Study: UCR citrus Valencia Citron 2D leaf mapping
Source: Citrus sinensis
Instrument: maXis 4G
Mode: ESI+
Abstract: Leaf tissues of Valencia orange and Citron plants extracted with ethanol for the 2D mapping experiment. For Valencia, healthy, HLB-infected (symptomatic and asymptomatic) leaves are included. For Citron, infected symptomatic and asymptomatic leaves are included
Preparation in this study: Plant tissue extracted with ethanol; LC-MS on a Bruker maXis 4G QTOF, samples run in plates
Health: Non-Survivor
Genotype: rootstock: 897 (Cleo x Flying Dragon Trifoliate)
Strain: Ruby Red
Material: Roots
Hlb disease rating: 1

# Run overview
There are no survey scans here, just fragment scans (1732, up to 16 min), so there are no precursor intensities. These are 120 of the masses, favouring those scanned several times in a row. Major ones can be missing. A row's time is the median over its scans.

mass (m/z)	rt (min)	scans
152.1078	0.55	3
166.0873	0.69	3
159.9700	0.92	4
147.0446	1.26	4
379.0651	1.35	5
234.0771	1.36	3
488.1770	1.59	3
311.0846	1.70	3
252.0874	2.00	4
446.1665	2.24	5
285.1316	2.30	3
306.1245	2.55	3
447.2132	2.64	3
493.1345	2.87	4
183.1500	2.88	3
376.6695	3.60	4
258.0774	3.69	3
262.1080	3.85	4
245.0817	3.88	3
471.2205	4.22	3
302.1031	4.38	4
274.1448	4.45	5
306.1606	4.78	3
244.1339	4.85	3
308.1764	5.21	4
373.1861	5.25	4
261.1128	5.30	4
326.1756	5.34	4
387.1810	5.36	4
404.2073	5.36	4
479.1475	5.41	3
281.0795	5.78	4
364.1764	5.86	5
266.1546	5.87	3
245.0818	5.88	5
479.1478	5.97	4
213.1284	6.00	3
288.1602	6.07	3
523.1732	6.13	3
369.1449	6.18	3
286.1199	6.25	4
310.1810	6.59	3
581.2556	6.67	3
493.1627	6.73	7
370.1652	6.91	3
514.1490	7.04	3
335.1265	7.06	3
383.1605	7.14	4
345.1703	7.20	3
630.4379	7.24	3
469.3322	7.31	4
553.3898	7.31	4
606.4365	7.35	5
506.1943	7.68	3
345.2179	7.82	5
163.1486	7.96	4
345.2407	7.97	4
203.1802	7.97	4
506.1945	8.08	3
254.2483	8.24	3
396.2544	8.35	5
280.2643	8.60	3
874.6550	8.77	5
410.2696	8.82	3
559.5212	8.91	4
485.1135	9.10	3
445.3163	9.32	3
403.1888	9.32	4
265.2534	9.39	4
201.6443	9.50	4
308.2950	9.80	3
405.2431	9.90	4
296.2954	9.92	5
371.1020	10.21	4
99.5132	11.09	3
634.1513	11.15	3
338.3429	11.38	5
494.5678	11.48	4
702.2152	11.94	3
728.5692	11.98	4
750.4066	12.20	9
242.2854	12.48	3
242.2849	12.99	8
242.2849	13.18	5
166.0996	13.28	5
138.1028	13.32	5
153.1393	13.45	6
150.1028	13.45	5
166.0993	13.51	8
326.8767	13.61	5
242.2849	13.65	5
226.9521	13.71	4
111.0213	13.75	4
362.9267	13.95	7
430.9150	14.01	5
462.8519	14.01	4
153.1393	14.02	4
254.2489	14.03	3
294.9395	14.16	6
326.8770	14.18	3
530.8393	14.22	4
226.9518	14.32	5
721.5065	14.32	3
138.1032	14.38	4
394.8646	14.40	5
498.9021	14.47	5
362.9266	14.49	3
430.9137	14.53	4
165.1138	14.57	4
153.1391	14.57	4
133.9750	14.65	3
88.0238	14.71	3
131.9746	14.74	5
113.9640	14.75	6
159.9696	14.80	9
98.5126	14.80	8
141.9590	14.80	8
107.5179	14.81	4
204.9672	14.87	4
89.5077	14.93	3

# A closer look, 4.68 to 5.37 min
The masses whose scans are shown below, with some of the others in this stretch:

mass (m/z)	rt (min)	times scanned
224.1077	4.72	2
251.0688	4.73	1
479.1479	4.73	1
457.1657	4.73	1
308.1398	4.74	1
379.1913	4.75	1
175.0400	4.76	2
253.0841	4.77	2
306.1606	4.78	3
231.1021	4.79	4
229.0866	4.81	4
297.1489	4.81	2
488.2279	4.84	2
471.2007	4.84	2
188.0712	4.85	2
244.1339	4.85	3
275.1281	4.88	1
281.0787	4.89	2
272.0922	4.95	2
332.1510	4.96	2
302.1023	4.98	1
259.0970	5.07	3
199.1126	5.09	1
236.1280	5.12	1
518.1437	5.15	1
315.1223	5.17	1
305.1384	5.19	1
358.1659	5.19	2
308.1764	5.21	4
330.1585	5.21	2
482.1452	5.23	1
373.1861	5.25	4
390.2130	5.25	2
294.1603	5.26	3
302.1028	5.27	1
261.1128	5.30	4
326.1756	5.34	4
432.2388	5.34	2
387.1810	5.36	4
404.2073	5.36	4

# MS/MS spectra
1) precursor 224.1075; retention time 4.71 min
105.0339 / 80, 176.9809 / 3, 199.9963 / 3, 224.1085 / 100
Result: Ion formula C15H14NO+; adduct and structure open. A better scan would help confirm this. Confidence 0.98.
Peaks: 224.1085 precursor; 105.0339 C7H5O+

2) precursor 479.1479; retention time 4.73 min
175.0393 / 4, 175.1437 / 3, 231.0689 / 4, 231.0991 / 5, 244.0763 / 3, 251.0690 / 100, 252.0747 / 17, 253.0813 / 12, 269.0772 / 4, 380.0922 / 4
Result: Ion formula C28H24NaO6+; adduct and structure open. A better scan would help confirm this. Confidence 0.95.
Peaks: 253.0813 C14H14NaO3+; 231.0991 C12H16NaO3+; 175.0393 C10H7O3+

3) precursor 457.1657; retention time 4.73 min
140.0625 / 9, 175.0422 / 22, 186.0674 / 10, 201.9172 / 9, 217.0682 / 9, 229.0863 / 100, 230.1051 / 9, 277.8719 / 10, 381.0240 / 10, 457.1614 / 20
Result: Best ion formula, uncertain: C28H25O6+. Another ion of the same compound would help confirm this. Confidence 0.73.
Peaks: 457.1614 precursor; 229.0863 C14H13O3+

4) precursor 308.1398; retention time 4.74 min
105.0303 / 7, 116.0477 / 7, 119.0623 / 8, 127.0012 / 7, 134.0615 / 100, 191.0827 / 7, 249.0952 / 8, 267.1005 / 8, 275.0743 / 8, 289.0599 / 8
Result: Best ion formula, uncertain: C18H18N3O2+. A better scan would help confirm this.

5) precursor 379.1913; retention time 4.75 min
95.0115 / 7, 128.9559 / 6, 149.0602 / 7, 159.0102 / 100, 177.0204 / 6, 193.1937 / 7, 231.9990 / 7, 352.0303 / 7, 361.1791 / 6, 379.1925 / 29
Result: Formula candidates: C16H31N2O6S+, score 0.09.

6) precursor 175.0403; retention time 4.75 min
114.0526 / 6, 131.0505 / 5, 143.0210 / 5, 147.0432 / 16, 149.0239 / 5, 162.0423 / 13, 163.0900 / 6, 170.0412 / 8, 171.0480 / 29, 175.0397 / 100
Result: Best ion formula, uncertain: C10H7O3+.

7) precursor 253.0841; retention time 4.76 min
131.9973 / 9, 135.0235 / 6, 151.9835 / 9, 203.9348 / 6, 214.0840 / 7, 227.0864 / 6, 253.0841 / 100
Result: Best ion formula, uncertain: C14H14NaO3+. Another ion of the same compound would help confirm this.

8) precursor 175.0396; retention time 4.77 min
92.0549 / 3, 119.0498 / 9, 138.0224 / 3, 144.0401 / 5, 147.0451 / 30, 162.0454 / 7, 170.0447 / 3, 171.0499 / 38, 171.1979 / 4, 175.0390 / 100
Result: Best ion formula, uncertain: C10H7O3+.

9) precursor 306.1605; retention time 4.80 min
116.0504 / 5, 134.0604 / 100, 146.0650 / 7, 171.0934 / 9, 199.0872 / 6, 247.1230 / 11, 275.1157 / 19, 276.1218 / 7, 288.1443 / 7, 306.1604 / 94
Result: Ion C19H20N3O+, likely [M+H]+ of C19H19N3O; structure open. Confidence 0.97.
Peaks: 306.1604 precursor; 275.1157 C18H15N2O+ (loss of CH5N); 247.1230 C17H15N2+ (loss of C2H5NO); 199.0872 C12H11N2O+; 134.0604 C8H8NO+; 116.0504 C8H6N+

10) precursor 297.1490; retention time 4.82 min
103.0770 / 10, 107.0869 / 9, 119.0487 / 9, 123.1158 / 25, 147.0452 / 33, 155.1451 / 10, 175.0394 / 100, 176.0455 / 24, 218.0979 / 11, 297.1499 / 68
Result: Ion C19H21O3+, likely [M+H]+ of C19H20O3; structure open. Confidence 0.81.
Peaks: 297.1499 precursor; 175.0394 C10H7O3+; 147.0452 C9H7O2+; 123.1158 C9H15+; 119.0487 C8H7O+

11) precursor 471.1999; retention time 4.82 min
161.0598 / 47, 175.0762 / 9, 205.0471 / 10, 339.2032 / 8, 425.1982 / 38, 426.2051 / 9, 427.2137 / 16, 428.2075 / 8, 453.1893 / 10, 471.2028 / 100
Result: [M+H]+ of C26H30O8, probably Limonin, CC1(C)OC2CC(=O)OCC23C1CC(=O)C1(C)C3CCC2(C)C(c3ccoc3)OC(=O)C3OC321. Confidence 0.77.
Ranked candidates for C26H30O8 [M+H]+: Limonin, CC1(C)OC2CC(=O)OCC23C1CC(=O)C1(C)C3CCC2(C)C(c3ccoc3)OC(=O)C3OC321 0.77; CC1(C)OC2CCC(=O)OC23C1CC(=O)C1(C)C3CCC2(C)C(c3ccoc3)OC(=O)C3OC321 0.05; CC1(C)OC2CC(=O)OCC23C1CC(=O)C1(C)C3CCC2(C)C(c3ccco3)OC(=O)C3OC321 0.05; not listed 0.13
Peaks: 471.2028 precursor; 453.1893 C26H29O7+ (loss of H2O); 427.2137 C25H31O6+ (loss of CO2); 425.1982 C25H29O6+ (loss of CH2O2); 175.0762 C11H11O2+; 161.0598 C10H9O2+

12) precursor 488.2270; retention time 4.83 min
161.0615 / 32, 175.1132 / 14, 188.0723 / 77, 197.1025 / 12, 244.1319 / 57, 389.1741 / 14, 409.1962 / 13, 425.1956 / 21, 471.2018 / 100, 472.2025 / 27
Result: Comes out with scan 11, and the two masses fit one molecule, C26H30O8, as [M+H]+ there and [M+NH4]+ here. The ion is then C26H34NO8+.
Peaks: 471.2018 C26H31O8+ (loss of NH3); 425.1956 C25H29O6+ (loss of CH5NO2); 389.1741 C25H25O4+; 244.1319 C15H18NO2+; 197.1025 C7H17O6+

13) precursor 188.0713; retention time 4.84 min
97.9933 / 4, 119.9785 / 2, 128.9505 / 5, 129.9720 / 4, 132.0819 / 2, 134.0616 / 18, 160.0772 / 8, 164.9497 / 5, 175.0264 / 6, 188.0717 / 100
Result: Best ion formula, uncertain: C11H10NO2+. A better scan would help confirm this.

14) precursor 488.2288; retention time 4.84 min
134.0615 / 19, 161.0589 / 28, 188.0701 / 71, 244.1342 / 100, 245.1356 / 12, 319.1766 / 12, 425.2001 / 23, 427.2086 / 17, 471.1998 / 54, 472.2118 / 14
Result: Appears at about the same time as scan 11, and the two masses fit one molecule, C26H30O8, as [M+H]+ there and [M+NH4]+ here. So this ion is probably C26H34NO8+.
Peaks: 471.1998 C26H31O8+ (loss of NH3); 427.2086 C25H31O6+ (loss of CH3NO2); 319.1766 C15H27O7+; 244.1342 C15H18NO2+; 188.0701 C11H10NO2+; 161.0589 C10H9O2+

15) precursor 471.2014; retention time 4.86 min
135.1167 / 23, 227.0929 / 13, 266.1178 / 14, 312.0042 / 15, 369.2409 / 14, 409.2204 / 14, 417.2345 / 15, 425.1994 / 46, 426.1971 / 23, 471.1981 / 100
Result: Ion formula C26H31O8+; adduct and structure open. A better scan would help confirm this.

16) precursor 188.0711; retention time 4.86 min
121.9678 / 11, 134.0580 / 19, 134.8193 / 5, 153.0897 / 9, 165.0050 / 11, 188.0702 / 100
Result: Best ion formula, uncertain: C11H10NO2+. A better scan would help confirm this.

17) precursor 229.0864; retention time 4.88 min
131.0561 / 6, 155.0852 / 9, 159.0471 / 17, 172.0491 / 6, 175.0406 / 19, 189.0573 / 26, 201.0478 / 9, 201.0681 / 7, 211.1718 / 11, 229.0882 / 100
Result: Losses from the precursor: C2H2O3 to 155.0852.

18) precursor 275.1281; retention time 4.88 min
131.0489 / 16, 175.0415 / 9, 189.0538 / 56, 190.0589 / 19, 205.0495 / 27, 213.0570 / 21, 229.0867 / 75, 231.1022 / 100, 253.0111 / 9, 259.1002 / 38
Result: Ion C16H19O4+, likely [M+H]+ of C16H18O4; structure open. Confidence 0.77.
Peaks: 231.1022 C14H15O3+ (loss of C2H4O); 229.0867 C14H13O3+ (loss of C2H6O); 205.0495 C11H9O4+ (loss of C5H10); 189.0538 C11H9O3+ (loss of C5H10O); 131.0489 C9H7O+

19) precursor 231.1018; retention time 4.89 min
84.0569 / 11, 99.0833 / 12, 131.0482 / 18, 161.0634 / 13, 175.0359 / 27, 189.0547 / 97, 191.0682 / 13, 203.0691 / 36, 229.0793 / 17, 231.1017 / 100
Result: Ion C14H15O3+, likely [M+H]+ of C14H14O3; structure open. Confidence 0.87.
Peaks: 231.1017 precursor; 203.0691 C12H11O3+ (loss of C2H4); 189.0547 C11H9O3+ (loss of C3H6); 131.0482 C9H7O+

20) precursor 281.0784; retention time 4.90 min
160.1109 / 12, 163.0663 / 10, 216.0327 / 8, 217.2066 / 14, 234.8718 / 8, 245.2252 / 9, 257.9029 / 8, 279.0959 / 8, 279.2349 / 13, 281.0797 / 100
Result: Best ion formula, uncertain: C15H14NaO4+. Another ion of the same compound would help confirm this.

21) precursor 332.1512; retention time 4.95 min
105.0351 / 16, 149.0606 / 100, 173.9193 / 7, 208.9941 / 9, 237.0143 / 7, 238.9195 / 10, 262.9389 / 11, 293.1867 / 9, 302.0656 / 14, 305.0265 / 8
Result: [M+NH4]+ of C18H18O5, probably Diethylene glycol dibenzoate, O=C(OCCOCCOC(=O)c1ccccc1)c1ccccc1. A better scan would help confirm this. Confidence 0.73.
Ranked candidates for C18H18O5 [M+NH4]+: Diethylene glycol dibenzoate, O=C(OCCOCCOC(=O)c1ccccc1)c1ccccc1 0.73; not listed 0.27
Peaks: 149.0606 C9H9O2+ (*CCOC(=O)c1ccccc1)

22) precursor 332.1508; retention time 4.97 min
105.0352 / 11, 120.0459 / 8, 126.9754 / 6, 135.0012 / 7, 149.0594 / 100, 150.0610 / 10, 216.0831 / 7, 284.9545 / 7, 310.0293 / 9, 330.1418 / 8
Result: Best ion formula, uncertain: C18H22NO5+. A better scan would help confirm this. Confidence 0.85.
Peaks: 149.0594 C9H9O2+

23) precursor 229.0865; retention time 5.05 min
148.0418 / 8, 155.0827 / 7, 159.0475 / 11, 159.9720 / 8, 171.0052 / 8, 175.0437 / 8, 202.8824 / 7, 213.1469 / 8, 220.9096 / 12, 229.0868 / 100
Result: Ion formula C14H13O3+; adduct and structure open. A better scan would help confirm this.

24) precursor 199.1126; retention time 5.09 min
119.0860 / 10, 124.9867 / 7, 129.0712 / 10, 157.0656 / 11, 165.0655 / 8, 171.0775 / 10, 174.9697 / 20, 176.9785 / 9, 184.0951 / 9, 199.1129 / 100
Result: Ion formula C14H15O+; adduct and structure open. A better scan would help confirm this.

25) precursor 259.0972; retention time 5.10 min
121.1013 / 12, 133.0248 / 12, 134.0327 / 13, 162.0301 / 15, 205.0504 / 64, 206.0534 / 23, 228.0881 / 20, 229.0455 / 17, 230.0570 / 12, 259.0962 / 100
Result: Ion C15H15O4+, likely [M+H]+ of C15H14O4; structure open.

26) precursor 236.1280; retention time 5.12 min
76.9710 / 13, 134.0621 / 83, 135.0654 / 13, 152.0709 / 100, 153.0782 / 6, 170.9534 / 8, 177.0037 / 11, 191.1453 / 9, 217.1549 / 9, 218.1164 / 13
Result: Best ion formula, uncertain: C13H18NO3+. A better scan would help confirm this.

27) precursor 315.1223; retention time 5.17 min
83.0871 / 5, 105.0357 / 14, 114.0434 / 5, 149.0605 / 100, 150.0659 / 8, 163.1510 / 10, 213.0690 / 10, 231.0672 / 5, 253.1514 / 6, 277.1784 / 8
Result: [M+H]+ of C18H18O5, probably Diethylene glycol dibenzoate, O=C(OCCOCCOC(=O)c1ccccc1)c1ccccc1. A better scan would help confirm this. Confidence 0.83.
Ranked candidates for C18H18O5 [M+H]+: Diethylene glycol dibenzoate, O=C(OCCOCCOC(=O)c1ccccc1)c1ccccc1 0.83; not listed 0.17
Peaks: 213.0690 C17H9+; 149.0605 C9H9O2+ (*CCOC(=O)c1ccccc1)

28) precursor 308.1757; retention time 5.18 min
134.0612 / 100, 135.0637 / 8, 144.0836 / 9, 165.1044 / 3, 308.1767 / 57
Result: [M+H]+ of C19H21N3O, probably Evodiamide, CNc1ccccc1C(=O)N(C)CCc1c[nH]c2ccccc12. Confidence 0.74.
Ranked candidates for C19H21N3O [M+H]+: Evodiamide, CNc1ccccc1C(=O)N(C)CCc1c[nH]c2ccccc12 0.74; not listed 0.26
Peaks: 308.1767 precursor; 134.0612 C8H8NO+ (*C(=O)c1ccccc1NC)

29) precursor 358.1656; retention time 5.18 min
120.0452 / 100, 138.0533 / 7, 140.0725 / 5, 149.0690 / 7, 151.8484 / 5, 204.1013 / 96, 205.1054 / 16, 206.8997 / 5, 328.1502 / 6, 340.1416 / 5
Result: Ion formula C20H24NO5+; adduct and structure open. Confidence 0.99.
Peaks: 204.1013 C12H14NO2+; 120.0452 C7H6NO+

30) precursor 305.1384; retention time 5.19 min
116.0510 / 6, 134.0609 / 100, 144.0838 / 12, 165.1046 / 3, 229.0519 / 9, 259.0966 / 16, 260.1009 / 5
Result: Best ion formula, uncertain: C17H21O5+. Much of the strong signal is not assigned to this ion.

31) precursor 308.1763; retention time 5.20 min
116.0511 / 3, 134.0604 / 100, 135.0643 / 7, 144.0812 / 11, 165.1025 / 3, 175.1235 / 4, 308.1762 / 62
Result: [M+H]+ of C19H21N3O, probably Evodiamide, CNc1ccccc1C(=O)N(C)CCc1c[nH]c2ccccc12. Confidence 0.74.
Ranked candidates for C19H21N3O [M+H]+: Evodiamide, CNc1ccccc1C(=O)N(C)CCc1c[nH]c2ccccc12 0.74; not listed 0.26
Peaks: 308.1762 precursor; 144.0812 C10H10N+ (*CCc1c[nH]c2ccccc12); 134.0604 C8H8NO+ (*C(=O)c1ccccc1NC)

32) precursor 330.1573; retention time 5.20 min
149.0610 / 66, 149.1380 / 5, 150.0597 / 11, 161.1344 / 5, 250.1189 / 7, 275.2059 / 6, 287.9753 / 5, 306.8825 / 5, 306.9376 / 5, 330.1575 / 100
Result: Elutes with scan 28, and the two masses fit one molecule, C19H21N3O, as [M+H]+ there and [M+Na]+ here. So this ion is probably C19H21N3NaO+.

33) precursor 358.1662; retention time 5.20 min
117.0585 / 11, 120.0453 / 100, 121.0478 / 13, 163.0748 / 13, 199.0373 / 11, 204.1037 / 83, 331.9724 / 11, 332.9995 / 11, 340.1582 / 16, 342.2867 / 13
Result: Ion formula C20H24NO5+; adduct and structure open. A better scan would help confirm this.

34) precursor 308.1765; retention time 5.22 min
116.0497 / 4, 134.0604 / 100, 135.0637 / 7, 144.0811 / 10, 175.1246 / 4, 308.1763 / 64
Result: [M+H]+ of C19H21N3O, probably Evodiamide, CNc1ccccc1C(=O)N(C)CCc1c[nH]c2ccccc12. Confidence 0.74.
Ranked candidates for C19H21N3O [M+H]+: Evodiamide, CNc1ccccc1C(=O)N(C)CCc1c[nH]c2ccccc12 0.74; not listed 0.26
Peaks: 308.1763 precursor; 144.0811 C10H10N+ (*CCc1c[nH]c2ccccc12); 134.0604 C8H8NO+ (*C(=O)c1ccccc1NC); 116.0497 C8H6N+ (*c1c[nH]c2ccccc12)

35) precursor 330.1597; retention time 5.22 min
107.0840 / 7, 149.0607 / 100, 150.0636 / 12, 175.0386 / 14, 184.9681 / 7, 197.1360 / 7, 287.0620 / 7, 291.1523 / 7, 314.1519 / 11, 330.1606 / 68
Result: Comes out with scan 28, and the two masses fit one molecule, C19H21N3O, as [M+H]+ there and [M+Na]+ here. The ion is then C19H21N3NaO+.

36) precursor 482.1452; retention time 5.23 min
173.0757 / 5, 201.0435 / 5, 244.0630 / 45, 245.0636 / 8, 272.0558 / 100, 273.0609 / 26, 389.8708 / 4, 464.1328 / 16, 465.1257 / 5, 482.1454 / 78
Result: Ion C25H24NO9+, likely [M+H]+ of C25H23NO9; structure open. Confidence 0.92.
Peaks: 482.1454 precursor; 464.1328 C25H22NO8+ (loss of H2O); 272.0558 C14H10NO5+

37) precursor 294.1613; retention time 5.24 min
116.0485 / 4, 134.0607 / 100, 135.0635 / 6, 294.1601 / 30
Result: [M+H]+ of C18H19N3O, probably N-[2-(1H-indol-3-yl)ethyl]-2-(methylamino)benzamide, CNc1ccccc1C(=O)NCCc1c[nH]c2ccccc12. Confidence 0.80. Class: Indoles and derivatives.
Ranked candidates for C18H19N3O [M+H]+: N-[2-(1H-indol-3-yl)ethyl]-2-(methylamino)benzamide, CNc1ccccc1C(=O)NCCc1c[nH]c2ccccc12 0.80; not listed 0.20
Peaks: 294.1601 precursor; 134.0607 C8H8NO+ (*C(=O)c1ccccc1NC); 116.0485 C8H6N+ (*c1c[nH]c2ccccc12)

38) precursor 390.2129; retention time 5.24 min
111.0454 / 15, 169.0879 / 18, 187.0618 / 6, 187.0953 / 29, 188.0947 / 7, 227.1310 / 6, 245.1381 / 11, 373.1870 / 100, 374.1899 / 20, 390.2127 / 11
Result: Ion C18H32NO8+, likely [M+NH4]+ of C18H28O8; structure open. Confidence 0.96.
Ranked candidates for C18H28O8 [M+NH4]+: O=C1CCCCC(=O)OCCCOC(=O)CCCCC(=O)OCCCO1 (in silico) 0.09; CC1COC(=O)CCCCC(=O)OC(C)COC(=O)CCCCC(=O)O1 (in silico) 0.05; CC1COC(=O)CCCCC(=O)OCC(C)OC(=O)CCCCC(=O)O1 (in silico) 0.03; not listed 0.83
Peaks: 390.2127 precursor; 373.1870 C18H29O8+ (loss of NH3); 245.1381 C12H21O5+; 187.0953 C9H15O4+

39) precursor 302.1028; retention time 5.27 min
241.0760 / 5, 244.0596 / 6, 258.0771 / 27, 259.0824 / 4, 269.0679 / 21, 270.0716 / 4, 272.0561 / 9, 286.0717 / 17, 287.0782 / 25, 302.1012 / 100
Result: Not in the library, but it fragments like Skimmianine (COc1ccc2c(OC)c3ccoc3nc2c1OC) offset by +42.0106 = +C2H2O. Formula C16H15NO5, [M+H]+. The link is tentative.
Peaks: 302.1012 precursor; 286.0717 C15H12NO5+ (loss of CH4); 272.0561 C14H10NO5+ (loss of C2H6); 258.0771 C14H12NO4+ (loss of C2H4O); 244.0596 C13H10NO4+ (loss of C3H6O)

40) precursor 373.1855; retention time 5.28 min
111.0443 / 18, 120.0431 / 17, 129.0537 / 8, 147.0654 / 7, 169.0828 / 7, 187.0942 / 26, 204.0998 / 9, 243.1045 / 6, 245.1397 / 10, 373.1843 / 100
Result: Comes out with scan 38, and together they fit one molecule, C18H28O8, as [M+NH4]+ there and [M+H]+ here. So this ion is probably C18H29O8+.

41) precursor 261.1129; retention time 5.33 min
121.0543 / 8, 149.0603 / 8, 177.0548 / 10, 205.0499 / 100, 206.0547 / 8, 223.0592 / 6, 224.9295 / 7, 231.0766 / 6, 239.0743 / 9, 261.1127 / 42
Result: Ion C15H17O4+, likely [M+H]+ of C15H16O4; structure open. A better scan would help confirm this. Confidence 0.87.
Peaks: 261.1127 precursor; 205.0499 C11H9O4+ (loss of C4H8); 177.0548 C10H9O3+ (loss of C5H8O); 149.0603 C9H9O2+

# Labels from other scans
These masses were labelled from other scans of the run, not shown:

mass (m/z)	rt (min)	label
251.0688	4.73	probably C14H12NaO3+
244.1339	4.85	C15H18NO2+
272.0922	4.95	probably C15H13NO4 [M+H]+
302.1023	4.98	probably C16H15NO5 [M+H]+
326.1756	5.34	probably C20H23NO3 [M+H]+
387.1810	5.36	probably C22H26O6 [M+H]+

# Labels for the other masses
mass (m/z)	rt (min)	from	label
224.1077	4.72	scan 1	probably C15H14NO+
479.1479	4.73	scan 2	probably C28H24NaO6+
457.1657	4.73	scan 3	tentatively C28H25O6+
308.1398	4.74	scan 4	tentatively C18H18N3O2+
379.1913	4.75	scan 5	no label
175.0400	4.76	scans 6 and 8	tentatively C10H7O3+
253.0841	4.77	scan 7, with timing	probably [M+Na]+ of the molecule that gives 231.1021 (C14H14O3)
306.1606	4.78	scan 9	probably C19H19N3O [M+H]+
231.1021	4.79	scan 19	probably C14H14O3 [M+H]+
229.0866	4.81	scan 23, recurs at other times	probably C14H13O3+ (perhaps background, or a peak's tail)
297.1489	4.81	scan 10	probably C19H20O3 [M+H]+
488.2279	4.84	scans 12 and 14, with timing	probably [M+NH4]+ of the molecule that gives 471.2007 (likely Limonin)
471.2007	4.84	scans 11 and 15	likely Limonin, C26H30O8 [M+H]+
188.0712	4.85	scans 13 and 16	tentatively C11H10NO2+
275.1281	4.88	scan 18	probably C16H18O4 [M+H]+
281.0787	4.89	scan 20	tentatively C15H14NaO4+
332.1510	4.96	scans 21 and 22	likely Diethylene glycol dibenzoate, C18H18O5 [M+NH4]+, usually a lab contaminant
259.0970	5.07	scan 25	probably C15H14O4 [M+H]+
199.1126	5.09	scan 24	probably C14H15O+
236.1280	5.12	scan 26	tentatively C13H18NO3+
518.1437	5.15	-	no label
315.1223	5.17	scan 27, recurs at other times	likely Diethylene glycol dibenzoate, C18H18O5 [M+H]+, usually a lab contaminant (perhaps background, or a peak's tail)
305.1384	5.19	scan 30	tentatively C17H21O5+ (the spectrum may be mixed)
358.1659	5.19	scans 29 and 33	C20H24NO5+
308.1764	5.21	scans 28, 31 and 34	likely Evodiamide, C19H21N3O [M+H]+
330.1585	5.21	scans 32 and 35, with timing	probably [M+Na]+ of the molecule that gives 308.1764 (likely Evodiamide)
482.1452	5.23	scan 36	probably C25H23NO9 [M+H]+
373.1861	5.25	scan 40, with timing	probably [M+H]+ of the molecule that gives 390.2130 (C18H28O8)
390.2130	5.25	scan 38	probably C18H28O8 [M+NH4]+
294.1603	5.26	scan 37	likely N-[2-(1H-indol-3-yl)ethyl]-2-(methylamino)benzamide, C18H19N3O [M+H]+
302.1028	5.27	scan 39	probably C16H15NO5 [M+H]+
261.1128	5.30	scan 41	probably C15H16O4 [M+H]+
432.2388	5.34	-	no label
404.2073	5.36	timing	probably [M+NH4]+ of the molecule that gives 387.1810 (C22H26O6)

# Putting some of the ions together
- At 4.79 min, 2 masses probably come from one molecule, C14H14O3: 231.1021 [M+H]+ and 253.0841 [M+Na]+.
- At 4.84 min, 2 masses probably come from one molecule, likely Limonin (C26H30O8): 471.2007 [M+H]+ and 488.2279 [M+NH4]+.
- At 5.21 min, 2 masses probably come from one molecule, likely Evodiamide (C19H21N3O): 308.1764 [M+H]+ and 330.1585 [M+Na]+.
- At 5.25 min, 2 masses probably come from one molecule, C18H28O8: 390.2130 [M+NH4]+ and 373.1861 [M+H]+.
- At 5.36 min, 2 masses probably come from one molecule, C22H26O6: 387.1810 [M+H]+ and 404.2073 [M+NH4]+.